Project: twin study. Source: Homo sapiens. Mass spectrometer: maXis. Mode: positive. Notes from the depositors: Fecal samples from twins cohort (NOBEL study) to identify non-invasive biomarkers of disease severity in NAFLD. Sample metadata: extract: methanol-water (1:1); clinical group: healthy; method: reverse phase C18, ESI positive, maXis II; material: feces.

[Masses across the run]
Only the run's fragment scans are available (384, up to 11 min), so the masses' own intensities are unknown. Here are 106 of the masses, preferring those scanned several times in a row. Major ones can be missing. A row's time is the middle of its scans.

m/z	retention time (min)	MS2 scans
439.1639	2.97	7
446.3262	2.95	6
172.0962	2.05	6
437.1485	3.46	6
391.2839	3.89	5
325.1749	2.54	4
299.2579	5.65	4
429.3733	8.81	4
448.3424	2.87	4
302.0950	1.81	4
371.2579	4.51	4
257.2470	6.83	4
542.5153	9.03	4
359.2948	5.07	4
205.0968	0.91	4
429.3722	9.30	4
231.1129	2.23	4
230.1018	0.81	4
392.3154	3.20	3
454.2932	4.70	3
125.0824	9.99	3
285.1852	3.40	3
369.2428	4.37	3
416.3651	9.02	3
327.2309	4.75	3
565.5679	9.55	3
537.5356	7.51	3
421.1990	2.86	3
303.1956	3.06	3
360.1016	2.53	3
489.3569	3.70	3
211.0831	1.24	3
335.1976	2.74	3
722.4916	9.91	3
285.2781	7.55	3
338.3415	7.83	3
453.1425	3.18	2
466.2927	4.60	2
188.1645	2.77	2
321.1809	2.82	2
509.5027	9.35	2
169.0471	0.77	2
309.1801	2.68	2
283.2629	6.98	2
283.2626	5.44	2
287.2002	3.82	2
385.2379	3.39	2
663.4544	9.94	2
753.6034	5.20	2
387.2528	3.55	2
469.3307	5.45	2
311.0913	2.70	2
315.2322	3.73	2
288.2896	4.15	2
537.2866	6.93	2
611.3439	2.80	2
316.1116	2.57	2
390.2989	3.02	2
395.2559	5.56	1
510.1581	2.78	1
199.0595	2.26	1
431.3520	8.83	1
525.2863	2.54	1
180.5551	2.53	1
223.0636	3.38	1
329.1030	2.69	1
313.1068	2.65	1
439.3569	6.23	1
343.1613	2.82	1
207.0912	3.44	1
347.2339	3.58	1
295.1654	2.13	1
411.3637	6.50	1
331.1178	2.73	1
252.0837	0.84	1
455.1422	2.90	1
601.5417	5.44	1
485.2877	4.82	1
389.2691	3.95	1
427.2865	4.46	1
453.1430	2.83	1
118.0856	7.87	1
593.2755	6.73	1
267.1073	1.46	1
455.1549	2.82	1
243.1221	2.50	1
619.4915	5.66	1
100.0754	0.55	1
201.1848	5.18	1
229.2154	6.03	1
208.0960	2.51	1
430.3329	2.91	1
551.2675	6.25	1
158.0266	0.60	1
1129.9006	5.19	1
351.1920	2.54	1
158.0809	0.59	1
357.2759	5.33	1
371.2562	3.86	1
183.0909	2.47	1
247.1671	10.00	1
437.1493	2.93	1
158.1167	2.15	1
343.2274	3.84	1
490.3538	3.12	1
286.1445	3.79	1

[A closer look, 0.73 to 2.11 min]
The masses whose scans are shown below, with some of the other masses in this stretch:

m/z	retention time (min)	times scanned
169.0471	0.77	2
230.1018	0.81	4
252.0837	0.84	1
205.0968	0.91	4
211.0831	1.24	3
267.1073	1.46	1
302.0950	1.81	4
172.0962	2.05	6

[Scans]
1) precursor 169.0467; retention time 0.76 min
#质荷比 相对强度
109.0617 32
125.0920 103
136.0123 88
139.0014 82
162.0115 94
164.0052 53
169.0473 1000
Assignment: Best ion formula, uncertain: C6H10NaO4+.

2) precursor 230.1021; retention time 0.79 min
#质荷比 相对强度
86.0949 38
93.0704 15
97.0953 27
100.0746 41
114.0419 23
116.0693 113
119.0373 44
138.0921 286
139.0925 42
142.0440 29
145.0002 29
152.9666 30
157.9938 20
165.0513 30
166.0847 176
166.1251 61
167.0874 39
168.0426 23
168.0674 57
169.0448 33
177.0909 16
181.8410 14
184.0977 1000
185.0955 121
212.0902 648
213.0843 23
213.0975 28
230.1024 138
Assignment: Best ion formula, uncertain: C10H16NO5+. A better scan would help confirm this.

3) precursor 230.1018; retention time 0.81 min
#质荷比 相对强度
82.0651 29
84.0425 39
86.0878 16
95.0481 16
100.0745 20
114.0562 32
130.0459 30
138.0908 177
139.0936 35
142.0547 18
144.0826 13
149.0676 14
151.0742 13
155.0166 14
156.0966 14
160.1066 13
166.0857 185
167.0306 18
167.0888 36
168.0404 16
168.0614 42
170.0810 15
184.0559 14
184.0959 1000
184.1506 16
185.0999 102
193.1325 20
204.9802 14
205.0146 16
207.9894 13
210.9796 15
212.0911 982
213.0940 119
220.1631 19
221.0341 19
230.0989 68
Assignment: Likely formula C10H15NO5 ([M+H]+, ion C10H16NO5+). (p = 0.85). Likely class: Carboxylic acids and derivatives.
Structure candidates for C10H15NO5 [M+H]+, most likely first:
2-(2-oxopiperidin-1-yl)pentanedioic acid, O=C(O)CCC(C(=O)O)N1CCCCC1=O (44%)
CC(C)C(C(=O)O)N1C(=O)CCC1C(=O)O (in silico) (8%)
none of these (48%)
Annotated peaks:
230.0989: precursor
212.0911: C10H14NO4+ (H2O lost)
184.0959: C9H14NO3+ (CH2O2 lost)
166.0857: C9H12NO2+ (CH2O2 + H2O lost)
138.0908: C8H12NO+ (C2H4O4 lost)

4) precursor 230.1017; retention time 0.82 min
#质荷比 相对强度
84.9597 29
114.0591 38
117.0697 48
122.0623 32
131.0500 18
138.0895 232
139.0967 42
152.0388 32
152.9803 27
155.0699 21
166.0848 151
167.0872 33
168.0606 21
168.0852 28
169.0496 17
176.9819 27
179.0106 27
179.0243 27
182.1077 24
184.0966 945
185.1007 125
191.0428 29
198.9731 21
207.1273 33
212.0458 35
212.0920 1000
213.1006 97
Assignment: Likely formula C10H15NO5 ([M+H]+, ion C10H16NO5+). (p = 0.82). Likely class: Carboxylic acids and derivatives. A better scan would help confirm this.
Structure candidates for C10H15NO5 [M+H]+, most likely first:
2-(2-oxopiperidin-1-yl)pentanedioic acid, O=C(O)CCC(C(=O)O)N1CCCCC1=O (40%)
CC(C)C(C(=O)O)N1C(=O)CCC1C(=O)O (in silico) (8%)
none of these (52%)
Annotated peaks:
212.0920: C10H14NO4+ (H2O lost)
184.0966: C9H14NO3+ (CH2O2 lost)
166.0848: C9H12NO2+ (CH2O2 + H2O lost)
117.0697: C9H9+

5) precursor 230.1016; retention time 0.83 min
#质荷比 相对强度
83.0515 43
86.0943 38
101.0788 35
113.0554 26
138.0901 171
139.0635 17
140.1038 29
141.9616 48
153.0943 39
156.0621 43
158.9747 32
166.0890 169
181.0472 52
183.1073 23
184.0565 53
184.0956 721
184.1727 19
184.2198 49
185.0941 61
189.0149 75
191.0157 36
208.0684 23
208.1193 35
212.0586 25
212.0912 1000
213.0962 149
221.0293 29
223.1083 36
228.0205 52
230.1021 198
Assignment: Likely formula C10H15NO5 ([M+H]+, ion C10H16NO5+). (p = 0.82). Likely class: Carboxylic acids and derivatives. A better scan would help confirm this.
Structure candidates for C10H15NO5 [M+H]+, most likely first:
2-(2-oxopiperidin-1-yl)pentanedioic acid, O=C(O)CCC(C(=O)O)N1CCCCC1=O (40%)
CC(C)C(C(=O)O)N1C(=O)CCC1C(=O)O (in silico) (8%)
none of these (52%)
Annotated peaks:
230.1021: precursor
212.0912: C10H14NO4+ (H2O lost)
184.0956: C9H14NO3+ (CH2O2 lost)
138.0901: C8H12NO+ (C2H4O4 lost)

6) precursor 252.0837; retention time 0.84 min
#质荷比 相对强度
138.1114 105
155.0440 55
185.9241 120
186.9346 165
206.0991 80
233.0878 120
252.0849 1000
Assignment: Appears at about the same time as scan 3, and the two masses fit one molecule, C10H15NO5, as [M+H]+ there and [M+Na]+ here. So this ion is probably C10H15NNaO5+.

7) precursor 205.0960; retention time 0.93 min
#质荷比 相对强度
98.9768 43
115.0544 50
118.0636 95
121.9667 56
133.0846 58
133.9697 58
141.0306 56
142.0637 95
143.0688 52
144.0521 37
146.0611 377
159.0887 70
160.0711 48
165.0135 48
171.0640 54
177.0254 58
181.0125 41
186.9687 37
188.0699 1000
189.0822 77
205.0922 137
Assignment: Likely Tryptophan, NC(Cc1c[nH]c2ccccc12)C(=O)O (C11H12N2O2, [M+H]+). (p = 0.79). Likely class: Indoles and derivatives. A better scan would help confirm this.
Structure candidates for C11H12N2O2 [M+H]+, most likely first:
Tryptophan, NC(Cc1c[nH]c2ccccc12)C(=O)O (79%)
none of these (21%)
Annotated peaks:
188.0699: C11H10NO2+ (NH3 lost)
142.0637: C10H8N+ (CH5NO2 lost)
115.0544: C9H7+ (C2H6N2O2 lost)

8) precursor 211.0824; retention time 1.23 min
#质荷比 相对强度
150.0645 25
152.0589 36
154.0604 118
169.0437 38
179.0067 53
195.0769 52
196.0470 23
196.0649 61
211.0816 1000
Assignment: [M+H]+ of C8H10N4O3; best candidate, uncertain: 1,3,7-trimethyluric acid, Cn1c(=O)c2c(nc(O)n2C)n(C)c1=O.

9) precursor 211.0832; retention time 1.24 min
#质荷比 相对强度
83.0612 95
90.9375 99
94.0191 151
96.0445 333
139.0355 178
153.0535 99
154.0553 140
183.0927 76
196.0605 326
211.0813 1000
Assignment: Ion formula C8H11N4O3+; adduct and structure open. A better scan would help confirm this.

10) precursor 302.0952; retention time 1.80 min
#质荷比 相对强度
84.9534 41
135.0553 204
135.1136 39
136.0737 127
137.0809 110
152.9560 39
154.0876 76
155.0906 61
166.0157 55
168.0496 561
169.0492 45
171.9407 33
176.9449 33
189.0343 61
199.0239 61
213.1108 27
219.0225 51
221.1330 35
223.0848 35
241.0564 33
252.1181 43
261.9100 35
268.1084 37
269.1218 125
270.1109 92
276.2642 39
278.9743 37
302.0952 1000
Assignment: Best ion formula, uncertain: C15H16N3O2S+.

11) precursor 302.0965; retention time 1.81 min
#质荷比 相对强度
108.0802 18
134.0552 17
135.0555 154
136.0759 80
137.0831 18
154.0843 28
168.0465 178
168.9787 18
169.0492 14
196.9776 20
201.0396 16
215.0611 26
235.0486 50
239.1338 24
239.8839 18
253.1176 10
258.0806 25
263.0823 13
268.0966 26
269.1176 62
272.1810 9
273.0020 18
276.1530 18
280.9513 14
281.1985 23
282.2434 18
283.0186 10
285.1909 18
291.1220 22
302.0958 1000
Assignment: [M+H]+ of C15H15N3O2S; best candidate, uncertain: Cc1c[nH]c(CSc2nc3ccc(O)cc3[nH]2)c(C)c1=O. (p = 0.51). Likely class: Benzimidazoles. A better scan would help confirm this.
Structure candidates for C15H15N3O2S [M+H]+, most likely first:
Cc1c[nH]c(CSc2nc3ccc(O)cc3[nH]2)c(C)c1=O (51%)
COc1ccnc(CSc2nc3c(O)cccc3[nH]2)c1C (in silico) (3%)
none of these (46%)
Annotated peaks:
302.0958: precursor
263.0823: C13H15N2O2S+ (C2HN lost)
258.0806: C14H14N2OS+•
168.0465: C8H10NOS+
136.0759: C8H10NO+
135.0555: C7H7N2O+
108.0802: C7H10N+

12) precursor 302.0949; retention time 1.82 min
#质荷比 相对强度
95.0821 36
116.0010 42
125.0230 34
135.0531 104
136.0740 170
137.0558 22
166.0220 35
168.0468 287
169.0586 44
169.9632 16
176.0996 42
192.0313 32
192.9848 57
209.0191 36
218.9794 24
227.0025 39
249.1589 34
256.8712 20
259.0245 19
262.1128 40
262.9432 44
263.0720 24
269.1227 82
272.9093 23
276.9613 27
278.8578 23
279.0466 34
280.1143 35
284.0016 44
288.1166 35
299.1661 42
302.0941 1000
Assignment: Ion formula C15H16N3O2S+; adduct and structure open. A better scan would help confirm this.

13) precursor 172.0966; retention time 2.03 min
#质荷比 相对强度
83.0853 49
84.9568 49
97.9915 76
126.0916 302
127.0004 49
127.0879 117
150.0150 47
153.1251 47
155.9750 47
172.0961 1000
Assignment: Ion formula C8H14NO3+; adduct and structure open. A better scan would help confirm this.

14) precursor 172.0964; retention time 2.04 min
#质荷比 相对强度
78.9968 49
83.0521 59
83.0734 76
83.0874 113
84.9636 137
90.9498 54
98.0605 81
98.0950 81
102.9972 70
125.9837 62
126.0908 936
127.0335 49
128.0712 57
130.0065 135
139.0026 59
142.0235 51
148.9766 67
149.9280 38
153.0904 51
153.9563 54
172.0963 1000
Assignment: Likely formula C8H13NO3 ([M+H]+, ion C8H14NO3+). (p = 0.95). Likely class: Carboxylic acids and derivatives.
Structure candidates for C8H13NO3 [M+H]+, most likely first:
Levetiracetam acid, CCC(C(=O)O)N1CCCC1=O (16%)
none of these (84%)
Annotated peaks:
172.0963: precursor
128.0712: C6H10NO2+ (C2H4O lost)
126.0908: C7H12NO+ (CH2O2 lost)
98.0950: C6H12N+ (C2H2O3 lost)
98.0605: C5H8NO+ (C3H6O2 lost)

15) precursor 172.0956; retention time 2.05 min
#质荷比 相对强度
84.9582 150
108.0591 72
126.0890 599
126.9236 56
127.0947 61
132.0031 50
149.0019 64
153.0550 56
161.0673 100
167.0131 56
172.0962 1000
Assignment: Ion formula C8H14NO3+; adduct and structure open. A better scan would help confirm this.

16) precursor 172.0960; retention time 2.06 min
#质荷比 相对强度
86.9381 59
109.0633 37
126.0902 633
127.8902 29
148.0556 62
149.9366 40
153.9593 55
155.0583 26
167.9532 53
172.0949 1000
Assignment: Likely formula C8H13NO3 ([M+H]+, ion C8H14NO3+). (p = 0.74).
Structure candidates, most likely first:
Levetiracetam acid, CCC(C(=O)O)N1CCCC1=O as [M+H]+ (28%)
alpha-aminosuberic acid, NC(CCCCCC(=O)O)C(=O)O as [M+H-H2O]+ (3%)
none of these (69%)
Annotated peaks:
172.0949: precursor
126.0902: C7H12NO+ (CH2O2 lost)

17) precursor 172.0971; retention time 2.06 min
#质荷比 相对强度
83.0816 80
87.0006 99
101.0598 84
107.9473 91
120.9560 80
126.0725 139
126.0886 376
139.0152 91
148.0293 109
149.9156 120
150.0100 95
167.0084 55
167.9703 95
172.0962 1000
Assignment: Best ion formula, uncertain: C8H14NO3+.

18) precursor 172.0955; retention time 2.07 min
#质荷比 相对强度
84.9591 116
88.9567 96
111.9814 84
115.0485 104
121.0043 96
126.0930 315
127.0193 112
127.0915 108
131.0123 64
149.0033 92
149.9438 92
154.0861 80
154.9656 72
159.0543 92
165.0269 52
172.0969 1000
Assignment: Ion formula C8H14NO3+; adduct and structure open. A better scan would help confirm this.

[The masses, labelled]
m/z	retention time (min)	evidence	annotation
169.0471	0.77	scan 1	tentatively C6H10NaO4+
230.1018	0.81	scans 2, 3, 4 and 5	probably C10H15NO5 [M+H]+
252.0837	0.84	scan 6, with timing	probably [M+Na]+ of the molecule that gives 230.1018 (C10H15NO5)
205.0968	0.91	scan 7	likely Tryptophan, C11H12N2O2 [M+H]+
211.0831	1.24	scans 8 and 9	tentatively 1,3,7-trimethyluric acid, C8H10N4O3 [M+H]+
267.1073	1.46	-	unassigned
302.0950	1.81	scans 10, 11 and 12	tentatively Cc1c[nH]c(CSc2nc3ccc(O)cc3[nH]2)c(C)c1=O, C15H15N3O2S [M+H]+
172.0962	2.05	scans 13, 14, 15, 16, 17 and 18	probably C8H13NO3 [M+H]+

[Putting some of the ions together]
- At 0.81 min, 2 masses probably come from one molecule, C10H15NO5: 230.1018 [M+H]+ and 252.0837 [M+Na]+.